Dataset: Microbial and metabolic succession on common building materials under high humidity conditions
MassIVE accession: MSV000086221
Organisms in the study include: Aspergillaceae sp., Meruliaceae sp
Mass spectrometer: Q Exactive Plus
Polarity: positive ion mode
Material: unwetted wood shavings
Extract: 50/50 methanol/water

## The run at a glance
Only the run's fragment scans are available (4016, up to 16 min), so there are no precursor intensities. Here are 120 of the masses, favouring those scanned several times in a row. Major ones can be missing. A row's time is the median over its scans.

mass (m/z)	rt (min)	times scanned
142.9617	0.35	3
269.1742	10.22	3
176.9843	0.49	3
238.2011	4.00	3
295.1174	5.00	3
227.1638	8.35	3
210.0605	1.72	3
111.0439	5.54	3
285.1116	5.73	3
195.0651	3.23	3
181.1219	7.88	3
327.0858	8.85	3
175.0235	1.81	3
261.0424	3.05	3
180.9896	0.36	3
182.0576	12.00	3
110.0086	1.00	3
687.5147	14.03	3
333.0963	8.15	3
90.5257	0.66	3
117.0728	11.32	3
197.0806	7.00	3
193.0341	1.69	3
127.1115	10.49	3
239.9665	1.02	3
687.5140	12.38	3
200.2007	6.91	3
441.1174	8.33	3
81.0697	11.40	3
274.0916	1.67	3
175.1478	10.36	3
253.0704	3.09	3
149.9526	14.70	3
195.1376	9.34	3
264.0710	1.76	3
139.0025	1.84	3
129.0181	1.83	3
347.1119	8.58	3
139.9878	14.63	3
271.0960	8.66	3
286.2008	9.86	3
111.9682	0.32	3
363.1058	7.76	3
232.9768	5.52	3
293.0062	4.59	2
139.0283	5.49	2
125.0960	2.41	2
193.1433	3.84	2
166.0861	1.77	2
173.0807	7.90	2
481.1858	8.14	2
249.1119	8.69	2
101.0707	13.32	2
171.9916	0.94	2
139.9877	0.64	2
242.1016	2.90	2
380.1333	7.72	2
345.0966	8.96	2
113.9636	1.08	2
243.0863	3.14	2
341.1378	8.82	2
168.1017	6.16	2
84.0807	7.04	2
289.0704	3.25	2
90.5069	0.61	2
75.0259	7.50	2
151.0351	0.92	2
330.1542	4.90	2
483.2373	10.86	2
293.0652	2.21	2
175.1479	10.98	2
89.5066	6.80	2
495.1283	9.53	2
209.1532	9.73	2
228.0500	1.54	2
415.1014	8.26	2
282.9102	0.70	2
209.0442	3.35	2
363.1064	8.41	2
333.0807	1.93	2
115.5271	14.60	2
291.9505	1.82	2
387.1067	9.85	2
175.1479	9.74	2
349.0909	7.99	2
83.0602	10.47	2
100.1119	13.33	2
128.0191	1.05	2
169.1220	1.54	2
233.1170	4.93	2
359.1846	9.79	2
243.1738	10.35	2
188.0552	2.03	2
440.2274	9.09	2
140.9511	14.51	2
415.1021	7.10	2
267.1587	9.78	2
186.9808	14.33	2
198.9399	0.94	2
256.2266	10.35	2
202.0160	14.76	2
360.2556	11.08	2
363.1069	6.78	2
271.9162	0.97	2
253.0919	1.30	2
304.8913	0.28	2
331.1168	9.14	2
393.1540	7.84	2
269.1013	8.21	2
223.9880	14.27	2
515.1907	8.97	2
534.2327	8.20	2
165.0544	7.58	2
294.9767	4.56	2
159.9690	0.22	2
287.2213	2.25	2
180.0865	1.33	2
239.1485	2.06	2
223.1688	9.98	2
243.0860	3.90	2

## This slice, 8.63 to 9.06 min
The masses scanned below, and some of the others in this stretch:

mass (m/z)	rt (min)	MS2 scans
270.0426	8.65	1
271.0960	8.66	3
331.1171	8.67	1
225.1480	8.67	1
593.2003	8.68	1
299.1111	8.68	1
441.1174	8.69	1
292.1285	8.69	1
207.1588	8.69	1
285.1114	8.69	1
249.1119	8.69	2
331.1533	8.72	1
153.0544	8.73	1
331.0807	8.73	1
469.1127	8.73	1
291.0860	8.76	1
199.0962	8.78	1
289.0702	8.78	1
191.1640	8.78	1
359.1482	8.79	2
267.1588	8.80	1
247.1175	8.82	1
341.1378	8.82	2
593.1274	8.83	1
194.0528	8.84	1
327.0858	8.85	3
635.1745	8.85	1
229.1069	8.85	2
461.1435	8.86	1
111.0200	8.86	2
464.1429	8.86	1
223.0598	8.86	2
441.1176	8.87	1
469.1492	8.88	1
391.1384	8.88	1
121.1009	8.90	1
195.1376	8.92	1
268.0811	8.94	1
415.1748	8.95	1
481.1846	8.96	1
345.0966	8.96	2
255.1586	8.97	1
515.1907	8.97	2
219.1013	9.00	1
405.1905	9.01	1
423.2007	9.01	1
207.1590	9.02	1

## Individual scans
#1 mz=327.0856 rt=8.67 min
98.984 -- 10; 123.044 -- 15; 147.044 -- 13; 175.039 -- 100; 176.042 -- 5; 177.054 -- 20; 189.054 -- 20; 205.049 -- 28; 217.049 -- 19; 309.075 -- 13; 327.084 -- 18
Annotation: The ion is C18H15O6+. Likely class: Flavonoids.
Peak assignments:
- 123.044: C7H7O2+
- 147.044: C9H7O2+
- 175.039: C10H7O3+
- 177.054: C10H9O3+
- 189.054: C11H9O3+
- 205.049: C11H9O4+
- 217.049: C12H9O4+
- 309.075: C18H13O5+ (loss of H2O)
- 327.084: precursor

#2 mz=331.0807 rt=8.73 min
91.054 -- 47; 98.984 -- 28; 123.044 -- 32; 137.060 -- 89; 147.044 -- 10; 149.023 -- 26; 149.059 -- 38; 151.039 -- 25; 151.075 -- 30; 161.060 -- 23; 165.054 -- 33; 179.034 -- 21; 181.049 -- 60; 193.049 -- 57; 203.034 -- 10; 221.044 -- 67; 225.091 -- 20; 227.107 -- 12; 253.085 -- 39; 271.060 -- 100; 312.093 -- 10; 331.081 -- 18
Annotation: The ion is C17H15O7+.
Peak assignments:
- 91.054: C7H7+
- 123.044: C7H7O2+
- 137.060: C8H9O2+
- 147.044: C9H7O2+
- 149.023: C8H5O3+
- 149.059: C9H9O2+
- 151.039: C8H7O3+
- 151.075: C9H11O2+
- 161.060: C10H9O2+
- 165.054: C9H9O3+
- 179.034: C9H7O4+
- 181.049: C9H9O4+
- 193.049: C10H9O4+
- 203.034: C11H7O4+
- 221.044: C11H9O5+
- 225.091: C15H13O2+
- 253.085: C16H13O3+ (loss of CH2O4)
- 271.060: C15H11O5+ (loss of C2H4O2)
- 331.081: precursor

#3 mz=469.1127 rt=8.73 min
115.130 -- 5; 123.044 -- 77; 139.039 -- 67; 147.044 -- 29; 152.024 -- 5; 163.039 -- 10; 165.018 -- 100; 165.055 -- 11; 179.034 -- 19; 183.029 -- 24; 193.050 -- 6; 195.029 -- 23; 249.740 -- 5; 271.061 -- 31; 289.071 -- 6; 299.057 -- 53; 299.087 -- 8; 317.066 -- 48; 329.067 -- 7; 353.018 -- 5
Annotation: Ion C24H21O10+, likely [M+H]+ of C24H20O10; structure open. Likely class: Flavonoids.
Peak assignments:
- 123.044: C7H7O2+
- 139.039: C7H7O3+
- 147.044: C9H7O2+
- 163.039: C9H7O3+
- 165.018: C8H5O4+
- 165.055: C9H9O3+
- 179.034: C9H7O4+
- 183.029: C8H7O5+
- 193.050: C10H9O4+
- 195.029: C9H7O5+
- 289.071: C15H13O6+
- 317.066: C16H13O7+

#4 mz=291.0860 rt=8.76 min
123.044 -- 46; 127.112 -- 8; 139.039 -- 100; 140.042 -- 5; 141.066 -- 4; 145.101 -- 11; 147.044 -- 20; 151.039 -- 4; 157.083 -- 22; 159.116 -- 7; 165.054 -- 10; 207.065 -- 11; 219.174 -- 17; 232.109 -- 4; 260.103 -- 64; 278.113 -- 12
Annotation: Ion C15H15O6+, likely [M+H]+ of C15H14O6; structure open.
Chance of each structure for C15H14O6 [M+H]+:
- epicatechin, Oc1cc(O)c2c(c1)OC(c1ccc(O)c(O)c1)C(O)C2 0.34
- 2-(2,3-dihydroxyphenyl)-3,4-dihydro-2H-chromene-3,5,7-triol, Oc1cc(O)c2c(c1)OC(c1cccc(O)c1O)C(O)C2 0.05
- 3`,4,4`,5,7-Pentahydroxyflavan, Oc1cc(O)c2c(c1)OC(c1ccc(O)c(O)c1)CC2O 0.04
- other 0.57
Peak assignments:
- 123.044: C7H7O2+
- 139.039: C7H7O3+
- 145.101: C11H13+
- 147.044: C9H7O2+
- 151.039: C8H7O3+
- 159.116: C12H15+
- 165.054: C9H9O3+
- 207.065: C11H11O4+ (loss of C4H4O2)

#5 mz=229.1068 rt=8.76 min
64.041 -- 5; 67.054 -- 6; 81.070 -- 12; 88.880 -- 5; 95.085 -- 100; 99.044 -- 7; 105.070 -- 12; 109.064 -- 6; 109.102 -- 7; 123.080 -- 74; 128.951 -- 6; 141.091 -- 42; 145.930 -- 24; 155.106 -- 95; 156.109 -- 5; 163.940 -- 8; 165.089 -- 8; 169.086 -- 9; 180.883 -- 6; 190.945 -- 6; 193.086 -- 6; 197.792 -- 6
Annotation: Ion C11H17O5+, likely [M+H]+ of C11H16O5; structure open.
Peak assignments:
- 67.054: C5H7+
- 81.070: C6H9+
- 95.085: C7H11+
- 99.044: C5H7O2+
- 105.070: C8H9+
- 109.064: C7H9O+
- 109.102: C8H13+
- 123.080: C8H11O+
- 141.091: C8H13O2+ (loss of C3H4O3)
- 155.106: C9H15O2+ (loss of C2H2O3)
- 169.086: C9H13O3+ (loss of C2H4O2)
- 193.086: C11H13O3+ (loss of 2 H2O)

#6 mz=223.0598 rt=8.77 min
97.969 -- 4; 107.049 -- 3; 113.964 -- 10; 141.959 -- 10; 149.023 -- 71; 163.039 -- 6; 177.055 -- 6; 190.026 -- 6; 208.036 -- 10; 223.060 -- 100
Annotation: The ion is C11H11O5+.
Peak assignments:
- 107.049: C7H7O+
- 149.023: C8H5O3+ (loss of C3H6O2)
- 163.039: C9H7O3+ (loss of C2H4O2)
- 177.055: C10H9O3+ (loss of CH2O2)
- 208.036: C10H8O5+•
- 223.060: precursor

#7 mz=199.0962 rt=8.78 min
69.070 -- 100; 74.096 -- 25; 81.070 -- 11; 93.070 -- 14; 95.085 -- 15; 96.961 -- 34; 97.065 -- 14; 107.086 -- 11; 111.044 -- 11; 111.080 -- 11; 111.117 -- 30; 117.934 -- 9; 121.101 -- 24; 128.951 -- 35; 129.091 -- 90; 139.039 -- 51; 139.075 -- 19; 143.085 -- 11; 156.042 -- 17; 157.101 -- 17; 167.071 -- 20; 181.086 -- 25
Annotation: Ion C10H15O4+, likely [M+H]+ of C10H14O4; structure open.
Peak assignments:
- 69.070: C5H9+
- 81.070: C6H9+
- 93.070: C7H9+
- 95.085: C7H11+
- 97.065: C6H9O+
- 107.086: C8H11+ (loss of C2H4O4)
- 111.044: C6H7O2+ (loss of C4H8O2)
- 111.080: C7H11O+ (loss of C3H4O3)
- 111.117: C8H15+ (loss of C2O4)
- 121.101: C9H13+ (loss of CH2O4)
- 129.091: C7H13O2+ (loss of C3H2O2)
- 139.039: C7H7O3+ (loss of C3H8O)
- 139.075: C8H11O2+ (loss of C2H4O2)
- 156.042: C7H8O4+•
- 167.071: C9H11O3+ (loss of CH4O)
- 181.086: C10H13O3+ (loss of H2O)

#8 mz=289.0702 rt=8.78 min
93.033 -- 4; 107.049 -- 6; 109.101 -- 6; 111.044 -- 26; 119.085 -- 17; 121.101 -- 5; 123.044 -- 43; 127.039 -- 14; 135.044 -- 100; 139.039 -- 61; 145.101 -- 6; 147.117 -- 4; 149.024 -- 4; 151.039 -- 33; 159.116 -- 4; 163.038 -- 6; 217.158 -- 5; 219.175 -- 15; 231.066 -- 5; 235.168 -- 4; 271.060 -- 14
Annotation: Ion C15H13O6+, likely [M+H]+ of C15H12O6; structure open.
Chance of each structure for C15H12O6 [M+H]+:
- 2-(3,4-dihydroxyphenyl)-2H-chromene-3,5,7-triol, OC1=Cc2c(O)cc(O)cc2OC1c1ccc(O)c(O)c1 0.12
- Oc1ccc2c(c1)OC1c3c(O)cc(O)cc3OC2C1O 0.06
- 2-(2,6-dihydroxyphenyl)-5,7-dihydroxy-4H-chromen-3-one, O=C1Cc2c(O)cc(O)cc2OC1c1c(O)cccc1O 0.05
- other 0.77
Peak assignments:
- 93.033: C6H5O+
- 107.049: C7H7O+
- 111.044: C6H7O2+
- 123.044: C7H7O2+
- 127.039: C6H7O3+
- 135.044: C8H7O2+
- 139.039: C7H7O3+
- 149.024: C8H5O3+
- 151.039: C8H7O3+
- 163.038: C9H7O3+
- 231.066: C13H11O4+ (loss of C2H2O2)
- 271.060: C15H11O5+ (loss of H2O)

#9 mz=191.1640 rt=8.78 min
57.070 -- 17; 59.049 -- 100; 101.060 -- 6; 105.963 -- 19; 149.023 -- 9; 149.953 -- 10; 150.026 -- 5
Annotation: Ion C10H23O3+, likely [M+H]+ of C10H22O3; structure open. Likely class: Organooxygen compounds.
Chance of each structure for C10H22O3 [M+H]+:
- 1-(1-butoxypropan-2-yloxy)propan-2-ol, CCCCOCC(C)OCC(C)O 0.20
- 2-(2-butoxypropoxy)propan-1-ol, CCCCOC(C)COC(C)CO 0.04
- other 0.76
Peak assignments:
- 57.070: C4H9+
- 59.049: C3H7O+
- 101.060: C5H9O2+

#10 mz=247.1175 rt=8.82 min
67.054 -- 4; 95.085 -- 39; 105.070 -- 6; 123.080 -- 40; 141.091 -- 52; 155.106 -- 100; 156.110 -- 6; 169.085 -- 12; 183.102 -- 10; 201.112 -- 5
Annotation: Ion C11H19O6+, likely [M+H]+ of C11H18O6; structure open.
Chance of each structure for C11H18O6 [M+H]+:
- COC(=O)C(C)(C)CC(C(=O)O)C(C)C(=O)O 0.09
- COC(=O)C(C)CC(CC(C)C(=O)O)C(=O)O 0.05
- other 0.86
Peak assignments:
- 67.054: C5H7+
- 95.085: C7H11+
- 105.070: C8H9+
- 123.080: C8H11O+
- 141.091: C8H13O2+
- 155.106: C9H15O2+ (loss of C2H4O4)
- 169.085: C9H13O3+ (loss of C2H6O3)
- 183.102: C10H15O3+ (loss of CH2O2 + H2O)
- 201.112: C10H17O4+ (loss of CH2O2)

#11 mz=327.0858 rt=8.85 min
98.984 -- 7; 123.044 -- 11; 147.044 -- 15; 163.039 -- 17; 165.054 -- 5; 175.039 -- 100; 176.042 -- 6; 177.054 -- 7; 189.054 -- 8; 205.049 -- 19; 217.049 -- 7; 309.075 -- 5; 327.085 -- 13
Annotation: The ion is C18H15O6+. Likely class: Flavonoids.
Peak assignments:
- 123.044: C7H7O2+
- 147.044: C9H7O2+
- 163.039: C9H7O3+
- 165.054: C9H9O3+
- 175.039: C10H7O3+
- 177.054: C10H9O3+
- 189.054: C11H9O3+
- 205.049: C11H9O4+
- 217.049: C12H9O4+
- 309.075: C18H13O5+ (loss of H2O)
- 327.085: precursor

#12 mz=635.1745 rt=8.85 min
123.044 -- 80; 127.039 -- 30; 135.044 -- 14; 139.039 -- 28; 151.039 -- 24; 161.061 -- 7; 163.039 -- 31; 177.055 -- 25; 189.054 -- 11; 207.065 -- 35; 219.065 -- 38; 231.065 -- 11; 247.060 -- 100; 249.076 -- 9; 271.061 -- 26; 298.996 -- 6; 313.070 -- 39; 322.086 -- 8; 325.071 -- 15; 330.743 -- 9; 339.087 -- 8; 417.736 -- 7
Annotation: Ion C33H31O13+, likely [M+H]+ of C33H30O13; structure open.
Peak assignments:
- 123.044: C7H7O2+
- 127.039: C6H7O3+
- 135.044: C8H7O2+
- 139.039: C7H7O3+
- 151.039: C8H7O3+
- 163.039: C9H7O3+
- 177.055: C10H9O3+
- 189.054: C11H9O3+
- 207.065: C11H11O4+
- 219.065: C12H11O4+
- 231.065: C13H11O4+
- 247.060: C13H11O5+
- 249.076: C13H13O5+
- 271.061: C15H11O5+
- 313.070: C17H13O6+
- 325.071: C18H13O6+
- 339.087: C19H15O6+

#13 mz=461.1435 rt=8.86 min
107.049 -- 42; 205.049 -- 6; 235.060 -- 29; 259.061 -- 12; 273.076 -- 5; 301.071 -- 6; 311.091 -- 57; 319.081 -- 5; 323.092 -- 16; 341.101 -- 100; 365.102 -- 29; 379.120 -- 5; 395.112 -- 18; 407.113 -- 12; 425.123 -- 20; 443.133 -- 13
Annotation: Ion C23H25O10+, likely [M+H]+ of C23H24O10; structure open.
Peak assignments:
- 107.049: C7H7O+
- 205.049: C11H9O4+
- 235.060: C12H11O5+
- 273.076: C15H13O5+
- 301.071: C16H13O6+
- 311.091: C18H15O5+
- 319.081: C16H15O7+
- 323.092: C19H15O5+
- 341.101: C19H17O6+
- 365.102: C21H17O6+
- 395.112: C22H19O7+
- 407.113: C23H19O7+ (loss of 3 H2O)
- 425.123: C23H21O8+ (loss of 2 H2O)
- 443.133: C23H23O9+ (loss of H2O)

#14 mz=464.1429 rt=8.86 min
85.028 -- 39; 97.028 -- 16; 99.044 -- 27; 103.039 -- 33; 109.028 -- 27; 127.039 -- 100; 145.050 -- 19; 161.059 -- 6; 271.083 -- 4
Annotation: Small ions: 127.039 C6H7O3+, 109.028 C6H5O2+, 103.039 C4H7O3+, 99.044 C5H7O2+, 97.028 C5H5O2+, 85.028 C4H5O2+.

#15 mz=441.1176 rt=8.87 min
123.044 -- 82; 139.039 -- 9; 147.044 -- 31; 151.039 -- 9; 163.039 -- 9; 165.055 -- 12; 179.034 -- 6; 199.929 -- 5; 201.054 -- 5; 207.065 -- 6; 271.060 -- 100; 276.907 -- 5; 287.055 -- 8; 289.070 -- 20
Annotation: Ion C23H21O9+, likely [M+H]+ of C23H20O9; structure open. Likely class: Flavonoids.
Peak assignments:
- 123.044: C7H7O2+
- 139.039: C7H7O3+
- 147.044: C9H7O2+
- 151.039: C8H7O3+
- 163.039: C9H7O3+
- 165.055: C9H9O3+
- 179.034: C9H7O4+
- 201.054: C12H9O3+
- 207.065: C11H11O4+
- 271.060: C15H11O5+
- 287.055: C15H11O6+
- 289.070: C15H13O6+

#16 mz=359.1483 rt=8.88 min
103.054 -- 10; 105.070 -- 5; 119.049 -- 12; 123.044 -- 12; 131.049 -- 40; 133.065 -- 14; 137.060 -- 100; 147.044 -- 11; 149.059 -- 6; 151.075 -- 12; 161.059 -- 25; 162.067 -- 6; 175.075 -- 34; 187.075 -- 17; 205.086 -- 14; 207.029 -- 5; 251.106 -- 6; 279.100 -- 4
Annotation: Tentatively COc1cc(C(O)C(CO)Oc2ccc(C=CCO)cc2OC)ccc1O (C20H24O7, [M+H-H2O]+).
Chance of each structure for C20H24O7 [M+H-H2O]+:
- COc1cc(C(O)C(CO)Oc2ccc(C=CCO)cc2OC)ccc1O 0.57
- other 0.43
Peak assignments:
- 103.054: C8H7+
- 105.070: C8H9+
- 119.049: C8H7O+
- 123.044: C7H7O2+
- 131.049: C9H7O+
- 133.065: C9H9O+
- 137.060: C8H9O2+
- 147.044: C9H7O2+
- 149.059: C9H9O2+
- 151.075: C9H11O2+
- 161.059: C10H9O2+
- 175.075: C11H11O2+
- 187.075: C12H11O2+
- 205.086: C12H13O3+
- 207.029: C10H7O5+
- 251.106: C17H15O2+
- 279.100: C18H15O3+

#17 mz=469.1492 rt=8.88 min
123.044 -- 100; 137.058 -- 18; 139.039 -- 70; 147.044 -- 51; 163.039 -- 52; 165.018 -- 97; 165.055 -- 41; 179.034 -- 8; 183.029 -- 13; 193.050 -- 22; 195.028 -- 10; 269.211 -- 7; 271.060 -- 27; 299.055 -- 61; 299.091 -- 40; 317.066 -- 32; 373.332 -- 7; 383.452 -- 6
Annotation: Tentative composition C25H25O9+.
Chance of each structure for C25H24O9 [M+H]+:
- COc1cc(C2Oc3cc(C4Oc5cc(O)cc(O)c5CC4O)ccc3OC2CO)ccc1O 0.14
- CCOc1c(O)cc(C(=O)CC2Cc3c(O)cc(O)cc3OC2c2ccc(O)c(O)c2)cc1O 0.04
- other 0.82
Peak assignments:
- 123.044: C7H7O2+
- 139.039: C7H7O3+
- 147.044: C9H7O2+
- 163.039: C9H7O3+
- 165.018: C8H5O4+
- 165.055: C9H9O3+
- 179.034: C9H7O4+
- 183.029: C8H7O5+
- 193.050: C10H9O4+
- 195.028: C9H7O5+
- 271.060: C15H11O5+
- 299.055: C16H11O6+
- 299.091: C17H15O5+
- 317.066: C16H13O7+

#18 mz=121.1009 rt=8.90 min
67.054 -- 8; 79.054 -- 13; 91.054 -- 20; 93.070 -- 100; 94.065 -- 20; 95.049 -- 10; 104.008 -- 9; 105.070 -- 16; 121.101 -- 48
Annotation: The ion is C9H13+.
Peak assignments:
- 67.054: C5H7+ (loss of C4H6)
- 79.054: C6H7+ (loss of C3H6)
- 91.054: C7H7+ (loss of C2H6)
- 93.070: C7H9+ (loss of C2H4)
- 105.070: C8H9+ (loss of CH4)
- 121.101: precursor

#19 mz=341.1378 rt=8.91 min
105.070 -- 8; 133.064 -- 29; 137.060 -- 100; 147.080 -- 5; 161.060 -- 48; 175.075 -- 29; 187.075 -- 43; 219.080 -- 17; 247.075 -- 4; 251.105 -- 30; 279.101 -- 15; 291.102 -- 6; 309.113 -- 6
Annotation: Elutes with scan 16, and the two masses fit one molecule, C20H24O7, as [M+H-H2O]+ there and [M+H-2H2O]+ here. So this ion is probably C20H21O5+.
Peak assignments:
- 105.070: C8H9+
- 133.064: C9H9O+
- 137.060: C8H9O2+
- 147.080: C10H11O+
- 161.060: C10H9O2+
- 175.075: C11H11O2+
- 187.075: C12H11O2+
- 219.080: C16H11O+
- 247.075: C17H11O2+
- 279.101: C18H15O3+ (loss of C2H6O2)
- 291.102: C19H15O3+
- 309.113: C19H17O4+ (loss of CH4O)

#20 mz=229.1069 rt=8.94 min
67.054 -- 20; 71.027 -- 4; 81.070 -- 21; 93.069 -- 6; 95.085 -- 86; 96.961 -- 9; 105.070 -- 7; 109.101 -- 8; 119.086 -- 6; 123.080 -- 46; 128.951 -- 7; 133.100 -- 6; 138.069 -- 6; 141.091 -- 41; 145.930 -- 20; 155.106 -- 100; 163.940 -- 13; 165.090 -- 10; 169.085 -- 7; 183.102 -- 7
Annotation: Appears at about the same time as scan 10, and together they fit one molecule, C11H18O6, as [M+H]+ there and [M+H-H2O]+ here. The ion is then C11H17O5+.
Peak assignments:
- 67.054: C5H7+
- 81.070: C6H9+
- 93.069: C7H9+
- 95.085: C7H11+
- 105.070: C8H9+
- 109.101: C8H13+
- 119.086: C9H11+
- 123.080: C8H11O+
- 141.091: C8H13O2+ (loss of C3H4O3)
- 155.106: C9H15O2+ (loss of C2H2O3)
- 165.090: C10H13O2+ (loss of CH2O2 + H2O)
- 169.085: C9H13O3+ (loss of C2H4O2)
- 183.102: C10H15O3+ (loss of CH2O2)

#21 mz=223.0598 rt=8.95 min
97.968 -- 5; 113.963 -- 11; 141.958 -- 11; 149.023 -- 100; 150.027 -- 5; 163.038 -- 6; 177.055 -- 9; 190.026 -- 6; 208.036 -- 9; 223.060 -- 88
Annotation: Ion C11H11O5+, likely [M+H]+ of C11H10O5; structure open.
Chance of each structure for C11H10O5 [M+H]+:
- ethyl 2-(1,3-benzodioxol-5-yl)-2-oxoacetate, CCOC(=O)C(=O)c1ccc2c(c1)OCO2 0.05
- 2-(2-oxopropoxycarbonyl)benzoic acid, CC(=O)COC(=O)c1ccccc1C(=O)O 0.04
- 2-(oxiran-2-ylmethoxycarbonyl)benzoic acid, O=C(O)c1ccccc1C(=O)OCC1CO1 0.03
- other 0.88
Peak assignments:
- 149.023: C8H5O3+ (loss of C3H6O2)
- 163.038: C9H7O3+ (loss of C2H4O2)
- 177.055: C10H9O3+ (loss of CH2O2)
- 223.060: precursor

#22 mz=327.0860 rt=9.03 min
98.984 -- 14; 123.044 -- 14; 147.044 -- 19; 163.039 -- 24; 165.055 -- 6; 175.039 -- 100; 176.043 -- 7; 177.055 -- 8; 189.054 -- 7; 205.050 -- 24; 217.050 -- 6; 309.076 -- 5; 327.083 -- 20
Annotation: The ion is C18H15O6+.
Peak assignments:
- 123.044: C7H7O2+
- 147.044: C9H7O2+
- 163.039: C9H7O3+
- 165.055: C9H9O3+
- 175.039: C10H7O3+
- 177.055: C10H9O3+
- 189.054: C11H9O3+
- 205.050: C11H9O4+
- 217.050: C12H9O4+
- 309.076: C18H13O5+ (loss of H2O)
- 327.083: precursor

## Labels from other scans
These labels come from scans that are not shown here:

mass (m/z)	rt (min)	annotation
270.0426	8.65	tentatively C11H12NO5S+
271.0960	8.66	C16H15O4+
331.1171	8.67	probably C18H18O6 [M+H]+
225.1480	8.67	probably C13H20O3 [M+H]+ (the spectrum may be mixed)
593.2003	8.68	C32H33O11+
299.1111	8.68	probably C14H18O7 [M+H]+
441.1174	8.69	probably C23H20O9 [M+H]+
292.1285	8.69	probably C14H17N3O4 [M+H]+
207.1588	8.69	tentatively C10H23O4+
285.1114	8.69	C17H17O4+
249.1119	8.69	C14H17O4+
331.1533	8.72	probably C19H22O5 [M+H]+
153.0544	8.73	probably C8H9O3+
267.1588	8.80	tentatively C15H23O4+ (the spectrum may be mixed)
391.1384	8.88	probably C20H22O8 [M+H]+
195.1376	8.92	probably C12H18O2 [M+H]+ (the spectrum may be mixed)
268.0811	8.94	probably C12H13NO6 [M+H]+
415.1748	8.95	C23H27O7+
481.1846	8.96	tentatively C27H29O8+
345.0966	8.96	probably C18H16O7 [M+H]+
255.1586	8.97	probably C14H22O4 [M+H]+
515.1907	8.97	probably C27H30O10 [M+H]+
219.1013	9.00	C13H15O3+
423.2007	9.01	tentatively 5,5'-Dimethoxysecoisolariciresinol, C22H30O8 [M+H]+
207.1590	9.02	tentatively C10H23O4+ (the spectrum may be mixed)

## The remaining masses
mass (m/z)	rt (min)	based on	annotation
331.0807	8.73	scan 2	C17H15O7+
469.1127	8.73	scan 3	probably C24H20O10 [M+H]+
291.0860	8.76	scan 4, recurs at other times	probably C15H14O6 [M+H]+ (perhaps background, or a peak's tail)
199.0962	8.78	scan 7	probably C10H14O4 [M+H]+
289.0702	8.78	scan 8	probably C15H12O6 [M+H]+
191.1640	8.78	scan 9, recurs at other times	probably C10H22O3 [M+H]+ (perhaps background, or a peak's tail)
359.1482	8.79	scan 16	tentatively COc1cc(C(O)C(CO)Oc2ccc(C=CCO)cc2OC)ccc1O, C20H24O7 [M+H-H2O]+
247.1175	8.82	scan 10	probably C11H18O6 [M+H]+
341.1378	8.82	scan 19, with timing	probably [M+H-2H2O]+ of the molecule that gives 359.1482 (tentatively COc1cc(C(O)C(CO)Oc2ccc(C=CCO)cc2OC)ccc1O)
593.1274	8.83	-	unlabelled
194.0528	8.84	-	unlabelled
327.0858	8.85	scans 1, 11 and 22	C18H15O6+
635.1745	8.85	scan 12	probably C33H30O13 [M+H]+
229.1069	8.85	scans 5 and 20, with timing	probably [M+H-H2O]+ of the molecule that gives 247.1175 (C11H18O6)
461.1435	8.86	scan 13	probably C23H24O10 [M+H]+
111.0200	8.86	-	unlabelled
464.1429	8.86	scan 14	unlabelled
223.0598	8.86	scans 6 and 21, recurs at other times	probably C11H10O5 [M+H]+ (perhaps background, or a peak's tail)
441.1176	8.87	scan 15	probably C23H20O9 [M+H]+
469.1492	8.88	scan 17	tentatively C25H25O9+
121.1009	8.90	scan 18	C9H13+
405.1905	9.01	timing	probably [M+H-H2O]+ of the molecule that gives 423.2007 (tentatively 5,5'-Dimethoxysecoisolariciresinol)

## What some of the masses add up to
- At 8.79 min, 2 masses probably come from one molecule, tentatively COc1cc(C(O)C(CO)Oc2ccc(C=CCO)cc2OC)ccc1O (C20H24O7): 359.1482 [M+H-H2O]+ and 341.1378 [M+H-2H2O]+.
- At 8.82 min, 2 masses probably come from one molecule, C11H18O6: 247.1175 [M+H]+ and 229.1069 [M+H-H2O]+.
- At 9.01 min, 2 masses probably come from one molecule, tentatively 5,5'-Dimethoxysecoisolariciresinol (C22H30O8): 423.2007 [M+H]+ and 405.1905 [M+H-H2O]+.